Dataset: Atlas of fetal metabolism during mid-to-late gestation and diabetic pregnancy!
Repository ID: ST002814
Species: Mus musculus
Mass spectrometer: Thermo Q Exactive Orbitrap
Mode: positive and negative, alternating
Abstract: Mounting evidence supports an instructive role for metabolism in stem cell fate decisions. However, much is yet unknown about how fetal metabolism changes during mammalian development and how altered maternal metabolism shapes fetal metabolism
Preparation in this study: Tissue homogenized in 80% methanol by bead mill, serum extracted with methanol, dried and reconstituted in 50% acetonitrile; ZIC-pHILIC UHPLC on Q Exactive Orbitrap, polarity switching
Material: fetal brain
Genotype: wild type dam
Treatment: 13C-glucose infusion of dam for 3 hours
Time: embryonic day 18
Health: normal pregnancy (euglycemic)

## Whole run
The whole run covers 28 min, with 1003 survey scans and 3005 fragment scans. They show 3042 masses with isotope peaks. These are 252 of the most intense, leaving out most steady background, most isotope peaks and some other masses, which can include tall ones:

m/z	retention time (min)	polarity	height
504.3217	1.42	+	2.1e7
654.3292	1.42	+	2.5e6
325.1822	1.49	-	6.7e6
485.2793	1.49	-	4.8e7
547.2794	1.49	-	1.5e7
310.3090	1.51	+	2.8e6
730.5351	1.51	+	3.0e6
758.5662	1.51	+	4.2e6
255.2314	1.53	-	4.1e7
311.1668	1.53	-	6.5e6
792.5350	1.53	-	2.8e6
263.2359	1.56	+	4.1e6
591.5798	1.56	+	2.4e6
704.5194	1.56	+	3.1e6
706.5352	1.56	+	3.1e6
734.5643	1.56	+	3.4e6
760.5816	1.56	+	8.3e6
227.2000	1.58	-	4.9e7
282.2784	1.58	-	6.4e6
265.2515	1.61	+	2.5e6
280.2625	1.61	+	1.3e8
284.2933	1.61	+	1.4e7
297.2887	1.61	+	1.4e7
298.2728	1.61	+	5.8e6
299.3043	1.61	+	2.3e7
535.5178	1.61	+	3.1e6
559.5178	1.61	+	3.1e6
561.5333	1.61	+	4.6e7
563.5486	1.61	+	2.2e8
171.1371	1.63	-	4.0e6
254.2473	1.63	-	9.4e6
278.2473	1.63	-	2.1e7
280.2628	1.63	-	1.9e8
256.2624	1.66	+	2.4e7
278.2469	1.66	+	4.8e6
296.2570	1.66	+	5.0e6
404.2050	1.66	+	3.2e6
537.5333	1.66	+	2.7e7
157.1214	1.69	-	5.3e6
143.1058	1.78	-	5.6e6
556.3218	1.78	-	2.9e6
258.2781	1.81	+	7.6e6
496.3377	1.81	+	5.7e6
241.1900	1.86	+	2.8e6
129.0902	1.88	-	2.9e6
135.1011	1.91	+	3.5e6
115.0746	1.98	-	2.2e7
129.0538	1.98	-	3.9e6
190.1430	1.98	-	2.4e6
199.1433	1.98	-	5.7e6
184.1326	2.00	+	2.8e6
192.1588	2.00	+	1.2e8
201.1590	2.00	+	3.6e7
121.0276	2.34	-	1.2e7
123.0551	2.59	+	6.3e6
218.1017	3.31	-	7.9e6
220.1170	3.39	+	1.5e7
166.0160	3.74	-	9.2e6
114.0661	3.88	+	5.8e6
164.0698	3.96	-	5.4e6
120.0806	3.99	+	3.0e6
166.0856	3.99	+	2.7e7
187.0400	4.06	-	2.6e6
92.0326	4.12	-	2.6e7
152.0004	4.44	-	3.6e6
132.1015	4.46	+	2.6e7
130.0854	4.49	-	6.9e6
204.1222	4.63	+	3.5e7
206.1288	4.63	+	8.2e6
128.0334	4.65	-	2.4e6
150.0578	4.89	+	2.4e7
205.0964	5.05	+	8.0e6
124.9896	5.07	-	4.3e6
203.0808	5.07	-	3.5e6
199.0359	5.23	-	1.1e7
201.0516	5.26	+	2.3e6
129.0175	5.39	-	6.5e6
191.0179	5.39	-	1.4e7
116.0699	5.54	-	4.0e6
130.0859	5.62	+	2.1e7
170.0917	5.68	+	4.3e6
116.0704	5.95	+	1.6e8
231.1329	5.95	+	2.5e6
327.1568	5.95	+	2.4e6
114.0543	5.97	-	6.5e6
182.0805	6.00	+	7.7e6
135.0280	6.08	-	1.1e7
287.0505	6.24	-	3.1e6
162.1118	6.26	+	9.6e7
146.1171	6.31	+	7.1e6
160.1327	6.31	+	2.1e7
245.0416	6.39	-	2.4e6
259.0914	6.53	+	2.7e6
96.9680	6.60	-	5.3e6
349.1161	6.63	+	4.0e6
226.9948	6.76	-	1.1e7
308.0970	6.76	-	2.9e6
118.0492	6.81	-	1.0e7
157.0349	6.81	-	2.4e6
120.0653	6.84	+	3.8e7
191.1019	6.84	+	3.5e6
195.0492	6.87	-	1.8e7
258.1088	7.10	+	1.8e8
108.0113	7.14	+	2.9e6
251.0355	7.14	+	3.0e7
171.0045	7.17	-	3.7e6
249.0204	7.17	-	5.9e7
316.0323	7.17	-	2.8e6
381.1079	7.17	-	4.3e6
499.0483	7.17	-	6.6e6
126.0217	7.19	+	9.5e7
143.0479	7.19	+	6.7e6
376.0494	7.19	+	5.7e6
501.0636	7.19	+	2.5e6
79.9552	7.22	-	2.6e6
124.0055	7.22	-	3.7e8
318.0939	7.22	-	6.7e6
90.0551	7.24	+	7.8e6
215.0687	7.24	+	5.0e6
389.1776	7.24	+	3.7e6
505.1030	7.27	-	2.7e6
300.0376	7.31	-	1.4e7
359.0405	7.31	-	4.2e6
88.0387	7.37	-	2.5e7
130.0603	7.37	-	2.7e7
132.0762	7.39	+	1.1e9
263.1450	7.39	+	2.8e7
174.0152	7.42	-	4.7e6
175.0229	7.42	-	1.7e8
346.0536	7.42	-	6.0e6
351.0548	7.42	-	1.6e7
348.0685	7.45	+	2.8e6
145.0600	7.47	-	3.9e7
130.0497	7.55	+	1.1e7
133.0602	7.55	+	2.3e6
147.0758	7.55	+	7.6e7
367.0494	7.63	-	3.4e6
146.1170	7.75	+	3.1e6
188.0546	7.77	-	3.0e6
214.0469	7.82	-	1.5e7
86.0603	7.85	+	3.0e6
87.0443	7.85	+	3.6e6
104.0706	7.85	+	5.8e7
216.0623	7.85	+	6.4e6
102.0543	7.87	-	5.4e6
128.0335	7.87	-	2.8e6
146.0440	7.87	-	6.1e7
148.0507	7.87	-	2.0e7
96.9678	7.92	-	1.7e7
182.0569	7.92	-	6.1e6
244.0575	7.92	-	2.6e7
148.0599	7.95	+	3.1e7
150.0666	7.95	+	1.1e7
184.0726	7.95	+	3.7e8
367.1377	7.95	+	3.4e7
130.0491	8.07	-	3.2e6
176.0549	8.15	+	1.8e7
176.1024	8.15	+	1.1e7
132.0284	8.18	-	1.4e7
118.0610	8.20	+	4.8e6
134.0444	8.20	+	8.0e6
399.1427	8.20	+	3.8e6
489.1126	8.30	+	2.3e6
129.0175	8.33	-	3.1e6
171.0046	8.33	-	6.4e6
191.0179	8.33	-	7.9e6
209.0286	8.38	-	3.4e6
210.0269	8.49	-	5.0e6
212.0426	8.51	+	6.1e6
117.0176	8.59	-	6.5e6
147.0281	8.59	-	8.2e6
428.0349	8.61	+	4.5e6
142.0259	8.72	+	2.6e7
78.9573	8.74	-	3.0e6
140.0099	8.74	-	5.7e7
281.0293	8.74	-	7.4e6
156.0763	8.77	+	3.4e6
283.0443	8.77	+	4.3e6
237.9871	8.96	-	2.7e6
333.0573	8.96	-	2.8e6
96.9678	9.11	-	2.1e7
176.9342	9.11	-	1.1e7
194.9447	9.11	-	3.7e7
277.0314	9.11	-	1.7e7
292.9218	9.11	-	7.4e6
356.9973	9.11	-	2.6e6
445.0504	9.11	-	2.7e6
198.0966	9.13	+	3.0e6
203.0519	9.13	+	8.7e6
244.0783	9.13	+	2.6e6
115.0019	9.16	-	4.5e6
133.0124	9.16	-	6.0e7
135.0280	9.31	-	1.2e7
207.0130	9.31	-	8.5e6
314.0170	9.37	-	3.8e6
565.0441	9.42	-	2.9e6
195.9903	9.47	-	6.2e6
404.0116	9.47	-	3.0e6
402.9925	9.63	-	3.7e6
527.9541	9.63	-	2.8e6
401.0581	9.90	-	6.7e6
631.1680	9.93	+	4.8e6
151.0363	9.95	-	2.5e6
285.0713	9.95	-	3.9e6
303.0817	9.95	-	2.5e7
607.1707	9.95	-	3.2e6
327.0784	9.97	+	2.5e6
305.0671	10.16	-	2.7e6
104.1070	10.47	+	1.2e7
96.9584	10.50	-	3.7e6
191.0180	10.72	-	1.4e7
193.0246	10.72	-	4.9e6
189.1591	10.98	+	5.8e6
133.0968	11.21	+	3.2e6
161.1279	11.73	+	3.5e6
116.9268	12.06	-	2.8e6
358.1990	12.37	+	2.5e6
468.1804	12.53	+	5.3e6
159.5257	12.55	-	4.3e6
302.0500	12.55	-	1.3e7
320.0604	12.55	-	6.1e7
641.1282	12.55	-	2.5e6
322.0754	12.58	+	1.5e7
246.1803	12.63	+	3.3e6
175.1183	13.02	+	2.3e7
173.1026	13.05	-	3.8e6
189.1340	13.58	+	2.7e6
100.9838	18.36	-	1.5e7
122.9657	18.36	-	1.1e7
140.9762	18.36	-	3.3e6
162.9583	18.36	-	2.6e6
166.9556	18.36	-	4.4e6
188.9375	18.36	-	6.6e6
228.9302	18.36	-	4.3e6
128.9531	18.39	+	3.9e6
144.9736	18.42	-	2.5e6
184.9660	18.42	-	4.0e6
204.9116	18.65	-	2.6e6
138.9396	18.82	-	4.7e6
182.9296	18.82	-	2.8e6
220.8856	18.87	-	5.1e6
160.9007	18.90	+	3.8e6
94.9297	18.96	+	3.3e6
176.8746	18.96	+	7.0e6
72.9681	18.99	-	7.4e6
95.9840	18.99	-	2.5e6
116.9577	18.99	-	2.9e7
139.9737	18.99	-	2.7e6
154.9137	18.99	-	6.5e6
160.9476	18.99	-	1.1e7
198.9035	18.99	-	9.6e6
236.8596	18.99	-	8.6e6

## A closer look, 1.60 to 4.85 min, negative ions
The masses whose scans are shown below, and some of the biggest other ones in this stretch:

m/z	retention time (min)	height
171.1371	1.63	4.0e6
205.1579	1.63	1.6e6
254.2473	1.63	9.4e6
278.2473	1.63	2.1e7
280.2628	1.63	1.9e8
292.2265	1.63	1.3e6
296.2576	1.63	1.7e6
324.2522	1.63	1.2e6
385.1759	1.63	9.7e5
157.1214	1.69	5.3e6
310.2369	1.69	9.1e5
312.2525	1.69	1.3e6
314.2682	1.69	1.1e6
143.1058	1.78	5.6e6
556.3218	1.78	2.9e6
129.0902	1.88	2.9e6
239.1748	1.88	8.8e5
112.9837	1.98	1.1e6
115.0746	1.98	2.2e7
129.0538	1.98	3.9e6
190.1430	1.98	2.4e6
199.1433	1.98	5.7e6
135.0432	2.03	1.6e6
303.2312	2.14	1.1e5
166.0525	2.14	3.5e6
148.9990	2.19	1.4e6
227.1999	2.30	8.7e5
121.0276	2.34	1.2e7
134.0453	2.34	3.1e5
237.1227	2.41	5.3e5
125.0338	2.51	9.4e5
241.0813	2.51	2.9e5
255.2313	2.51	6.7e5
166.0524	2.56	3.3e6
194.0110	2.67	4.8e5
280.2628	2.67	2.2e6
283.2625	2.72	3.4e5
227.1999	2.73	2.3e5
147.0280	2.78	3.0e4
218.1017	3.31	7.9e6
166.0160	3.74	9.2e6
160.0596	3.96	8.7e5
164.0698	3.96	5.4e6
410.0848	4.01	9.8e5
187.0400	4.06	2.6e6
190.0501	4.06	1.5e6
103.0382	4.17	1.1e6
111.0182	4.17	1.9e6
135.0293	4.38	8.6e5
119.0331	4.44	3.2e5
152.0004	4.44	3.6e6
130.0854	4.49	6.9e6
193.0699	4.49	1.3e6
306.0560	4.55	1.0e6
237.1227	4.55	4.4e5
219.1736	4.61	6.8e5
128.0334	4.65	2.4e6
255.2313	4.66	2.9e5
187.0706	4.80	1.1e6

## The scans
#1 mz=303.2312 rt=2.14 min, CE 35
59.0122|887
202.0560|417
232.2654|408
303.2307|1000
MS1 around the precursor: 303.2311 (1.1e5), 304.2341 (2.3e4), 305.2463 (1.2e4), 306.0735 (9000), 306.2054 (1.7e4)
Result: Tentative composition C20H31O2-. Some main peaks are unassigned, so the spectrum may be mixed.

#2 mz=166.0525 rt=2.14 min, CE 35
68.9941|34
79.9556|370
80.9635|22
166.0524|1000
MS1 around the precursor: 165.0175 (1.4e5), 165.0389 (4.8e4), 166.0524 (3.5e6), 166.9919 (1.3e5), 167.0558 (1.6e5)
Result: Reads as inorganic or metal-containing ion. A better scan would help confirm this. (p = 0.78)

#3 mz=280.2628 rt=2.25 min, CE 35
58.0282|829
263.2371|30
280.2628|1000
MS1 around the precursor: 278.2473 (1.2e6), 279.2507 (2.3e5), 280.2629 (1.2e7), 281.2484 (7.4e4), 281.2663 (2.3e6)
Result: Ion formula C18H34NO-; adduct and structure open.

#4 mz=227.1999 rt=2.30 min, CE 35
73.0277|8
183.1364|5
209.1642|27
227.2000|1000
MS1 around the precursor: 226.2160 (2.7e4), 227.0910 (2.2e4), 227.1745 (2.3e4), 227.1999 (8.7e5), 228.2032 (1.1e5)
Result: Tentative composition C14H27O2-. A better scan would help confirm this.

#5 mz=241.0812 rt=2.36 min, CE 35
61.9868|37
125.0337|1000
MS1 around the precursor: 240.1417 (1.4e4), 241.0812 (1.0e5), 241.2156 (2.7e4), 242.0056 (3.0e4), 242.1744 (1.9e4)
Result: Likely Thymidine, Cc1cn(C2CC(O)C(CO)O2)c(=O)[nH]c1=O (C10H14N2O5, [M-H]-). (p = 0.75).
Candidates for C10H14N2O5 [M-H]-, with the chance of each:
Thymidine, Cc1cn(C2CC(O)C(CO)O2)c(=O)[nH]c1=O, p=0.75
something else, p=0.25

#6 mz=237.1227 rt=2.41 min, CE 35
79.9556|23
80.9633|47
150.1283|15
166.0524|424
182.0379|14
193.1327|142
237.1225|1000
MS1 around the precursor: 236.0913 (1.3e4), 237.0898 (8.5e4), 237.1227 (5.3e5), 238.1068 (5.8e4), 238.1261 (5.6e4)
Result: Mass differences fit CO2 to 193.1327. Tentative composition C12H17N2O3-. A better scan would help confirm this.

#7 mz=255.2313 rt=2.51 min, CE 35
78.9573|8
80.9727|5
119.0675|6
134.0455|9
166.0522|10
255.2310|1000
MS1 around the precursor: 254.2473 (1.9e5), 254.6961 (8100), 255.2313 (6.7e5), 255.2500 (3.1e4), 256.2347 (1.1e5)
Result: Tentative composition C16H31O2-.

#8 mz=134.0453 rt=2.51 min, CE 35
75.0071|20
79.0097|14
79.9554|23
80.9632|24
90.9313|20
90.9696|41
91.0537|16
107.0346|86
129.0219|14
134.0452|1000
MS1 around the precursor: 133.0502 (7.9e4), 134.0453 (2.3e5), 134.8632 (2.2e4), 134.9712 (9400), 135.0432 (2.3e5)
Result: Mass differences fit HCN to 107.0346. Ion formula C4H8NO4-; adduct and structure open. A better scan would help confirm this.

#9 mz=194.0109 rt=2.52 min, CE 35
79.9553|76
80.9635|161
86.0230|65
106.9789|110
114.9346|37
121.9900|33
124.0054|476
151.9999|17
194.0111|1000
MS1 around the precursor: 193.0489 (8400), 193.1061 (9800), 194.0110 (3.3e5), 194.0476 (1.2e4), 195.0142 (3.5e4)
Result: C5H8NO5S-; most likely C5H9NO5S as [M-H]-. No structure assigned.

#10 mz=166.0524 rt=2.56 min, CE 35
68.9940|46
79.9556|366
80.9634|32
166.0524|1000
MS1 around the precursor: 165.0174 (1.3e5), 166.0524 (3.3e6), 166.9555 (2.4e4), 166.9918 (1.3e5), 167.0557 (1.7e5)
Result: Reads as inorganic or metal-containing ion. A better scan would help confirm this. (p = 0.78)

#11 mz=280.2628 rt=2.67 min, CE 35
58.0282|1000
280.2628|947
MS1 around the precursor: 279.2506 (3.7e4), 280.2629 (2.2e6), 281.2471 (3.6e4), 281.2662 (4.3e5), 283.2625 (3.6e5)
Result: Tentative composition C18H34NO-. Some main peaks are unassigned, so the spectrum may be mixed.

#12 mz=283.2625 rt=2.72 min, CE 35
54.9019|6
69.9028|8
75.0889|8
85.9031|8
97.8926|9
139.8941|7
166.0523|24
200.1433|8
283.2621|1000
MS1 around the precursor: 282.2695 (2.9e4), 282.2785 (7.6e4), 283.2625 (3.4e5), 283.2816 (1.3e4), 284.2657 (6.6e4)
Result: Tentative composition C18H35O2-.

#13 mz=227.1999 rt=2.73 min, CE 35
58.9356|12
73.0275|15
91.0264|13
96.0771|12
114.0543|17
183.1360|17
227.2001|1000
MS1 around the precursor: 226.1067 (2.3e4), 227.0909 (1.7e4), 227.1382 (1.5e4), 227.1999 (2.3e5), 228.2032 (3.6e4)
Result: Tentative composition C14H27O2-.

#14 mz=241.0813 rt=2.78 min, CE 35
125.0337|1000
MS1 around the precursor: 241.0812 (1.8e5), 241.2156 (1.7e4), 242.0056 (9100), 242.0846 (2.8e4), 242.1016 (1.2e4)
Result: Likely Thymidine, Cc1cn(C2CC(O)C(CO)O2)c(=O)[nH]c1=O (C10H14N2O5, [M-H]-). (p = 0.75).
Candidates for C10H14N2O5 [M-H]-, with the chance of each:
Thymidine, Cc1cn(C2CC(O)C(CO)O2)c(=O)[nH]c1=O, p=0.75
something else, p=0.25

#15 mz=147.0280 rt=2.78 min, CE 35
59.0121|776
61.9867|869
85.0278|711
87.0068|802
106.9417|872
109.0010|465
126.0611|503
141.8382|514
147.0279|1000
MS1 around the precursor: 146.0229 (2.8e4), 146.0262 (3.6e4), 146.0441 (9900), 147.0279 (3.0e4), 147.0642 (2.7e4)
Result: Mass differences fit C2H4O2 to 87.0068. Tentative composition C5H7O5-. A better scan would help confirm this. Some main peaks are unassigned, so the spectrum may be mixed. The spectrum may be mixed.

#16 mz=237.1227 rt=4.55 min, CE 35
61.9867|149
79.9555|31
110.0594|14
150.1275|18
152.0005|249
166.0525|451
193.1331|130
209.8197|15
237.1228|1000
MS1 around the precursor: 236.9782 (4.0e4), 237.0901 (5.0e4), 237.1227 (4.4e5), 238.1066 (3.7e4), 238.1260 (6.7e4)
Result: Mass differences fit CO2 to 193.1331. Tentative composition C12H17N2O3-. A better scan would help confirm this.

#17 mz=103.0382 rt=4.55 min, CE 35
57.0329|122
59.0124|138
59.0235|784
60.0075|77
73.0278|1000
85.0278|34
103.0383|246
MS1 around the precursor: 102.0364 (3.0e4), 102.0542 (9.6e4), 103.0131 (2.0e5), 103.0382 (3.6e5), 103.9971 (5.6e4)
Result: Mass differences fit CH2O to 73.0278, CH2O2 to 57.0329.

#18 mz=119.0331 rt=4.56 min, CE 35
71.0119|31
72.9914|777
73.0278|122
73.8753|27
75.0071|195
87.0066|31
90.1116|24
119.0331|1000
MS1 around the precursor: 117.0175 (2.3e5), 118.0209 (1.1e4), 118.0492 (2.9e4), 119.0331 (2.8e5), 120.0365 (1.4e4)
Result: Mass differences fit CH2O2 to 73.0278, C2H6O to 72.9914.

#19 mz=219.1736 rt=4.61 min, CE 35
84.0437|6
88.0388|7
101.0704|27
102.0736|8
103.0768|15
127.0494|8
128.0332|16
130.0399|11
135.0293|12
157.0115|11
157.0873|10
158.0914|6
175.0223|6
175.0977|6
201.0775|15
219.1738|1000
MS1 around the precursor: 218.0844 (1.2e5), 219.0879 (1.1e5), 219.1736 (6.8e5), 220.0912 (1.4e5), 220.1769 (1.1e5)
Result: Tentative composition C15H23O-. A better scan would help confirm this.

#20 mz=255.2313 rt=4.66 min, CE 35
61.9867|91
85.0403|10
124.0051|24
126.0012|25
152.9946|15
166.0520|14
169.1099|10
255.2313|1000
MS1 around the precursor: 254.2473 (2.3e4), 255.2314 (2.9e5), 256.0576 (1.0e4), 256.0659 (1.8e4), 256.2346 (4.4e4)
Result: Tentative composition C16H31O2-.

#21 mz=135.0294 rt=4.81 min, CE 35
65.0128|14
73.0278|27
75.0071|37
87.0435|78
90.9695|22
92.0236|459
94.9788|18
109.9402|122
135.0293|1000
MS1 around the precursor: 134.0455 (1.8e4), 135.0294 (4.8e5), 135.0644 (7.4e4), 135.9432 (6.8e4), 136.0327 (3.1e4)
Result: Tentative composition C4H7O5-. This ion alone may not settle the call.

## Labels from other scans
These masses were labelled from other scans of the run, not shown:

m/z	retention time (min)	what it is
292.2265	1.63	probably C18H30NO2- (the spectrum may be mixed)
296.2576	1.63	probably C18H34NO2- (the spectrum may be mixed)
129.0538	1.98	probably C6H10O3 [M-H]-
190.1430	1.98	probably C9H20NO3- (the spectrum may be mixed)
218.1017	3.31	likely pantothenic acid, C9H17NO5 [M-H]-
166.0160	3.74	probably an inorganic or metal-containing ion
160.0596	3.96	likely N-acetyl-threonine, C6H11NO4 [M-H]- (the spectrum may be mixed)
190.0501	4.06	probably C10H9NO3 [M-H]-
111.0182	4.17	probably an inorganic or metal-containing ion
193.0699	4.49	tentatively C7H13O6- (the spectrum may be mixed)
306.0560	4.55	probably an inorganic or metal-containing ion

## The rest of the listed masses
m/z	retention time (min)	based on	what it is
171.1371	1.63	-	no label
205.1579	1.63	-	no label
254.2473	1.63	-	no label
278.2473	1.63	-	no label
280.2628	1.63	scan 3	probably C18H34NO-
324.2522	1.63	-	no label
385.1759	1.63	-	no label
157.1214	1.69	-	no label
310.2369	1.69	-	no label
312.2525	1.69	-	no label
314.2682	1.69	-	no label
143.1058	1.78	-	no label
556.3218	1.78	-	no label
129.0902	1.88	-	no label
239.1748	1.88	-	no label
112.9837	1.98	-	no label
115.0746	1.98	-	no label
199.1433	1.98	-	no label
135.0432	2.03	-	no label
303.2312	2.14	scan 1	tentatively C20H31O2- (the spectrum may be mixed)
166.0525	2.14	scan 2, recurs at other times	probably an inorganic or metal-containing ion (perhaps background, or a peak's tail)
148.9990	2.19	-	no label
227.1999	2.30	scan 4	tentatively C14H27O2-
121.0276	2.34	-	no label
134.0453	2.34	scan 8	probably C4H8NO4-
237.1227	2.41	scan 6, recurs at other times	tentatively C12H17N2O3- (perhaps background, or a peak's tail)
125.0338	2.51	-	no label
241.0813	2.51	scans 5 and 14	likely Thymidine, C10H14N2O5 [M-H]-
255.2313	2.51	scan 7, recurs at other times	tentatively C16H31O2- (perhaps background, or a peak's tail)
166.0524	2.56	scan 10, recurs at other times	probably an inorganic or metal-containing ion (perhaps background, or a peak's tail)
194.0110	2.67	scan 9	probably C5H9NO5S [M-H]-
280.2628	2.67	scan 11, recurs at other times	tentatively C18H34NO- (the spectrum may be mixed) (perhaps background, or a peak's tail)
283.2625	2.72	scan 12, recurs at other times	tentatively C18H35O2- (perhaps background, or a peak's tail)
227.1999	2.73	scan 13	tentatively C14H27O2-
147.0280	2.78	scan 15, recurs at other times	tentatively C5H7O5- (the spectrum may be mixed) (perhaps background, or a peak's tail)
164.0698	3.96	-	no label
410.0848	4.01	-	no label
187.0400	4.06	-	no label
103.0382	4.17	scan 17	no label
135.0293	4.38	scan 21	tentatively C4H7O5-
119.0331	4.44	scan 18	no label
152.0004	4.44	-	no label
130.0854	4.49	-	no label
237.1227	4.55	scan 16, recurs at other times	tentatively C12H17N2O3- (perhaps background, or a peak's tail)
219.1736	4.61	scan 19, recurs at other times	tentatively C15H23O- (perhaps background, or a peak's tail)
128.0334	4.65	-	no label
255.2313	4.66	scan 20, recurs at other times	tentatively C16H31O2- (perhaps background, or a peak's tail)
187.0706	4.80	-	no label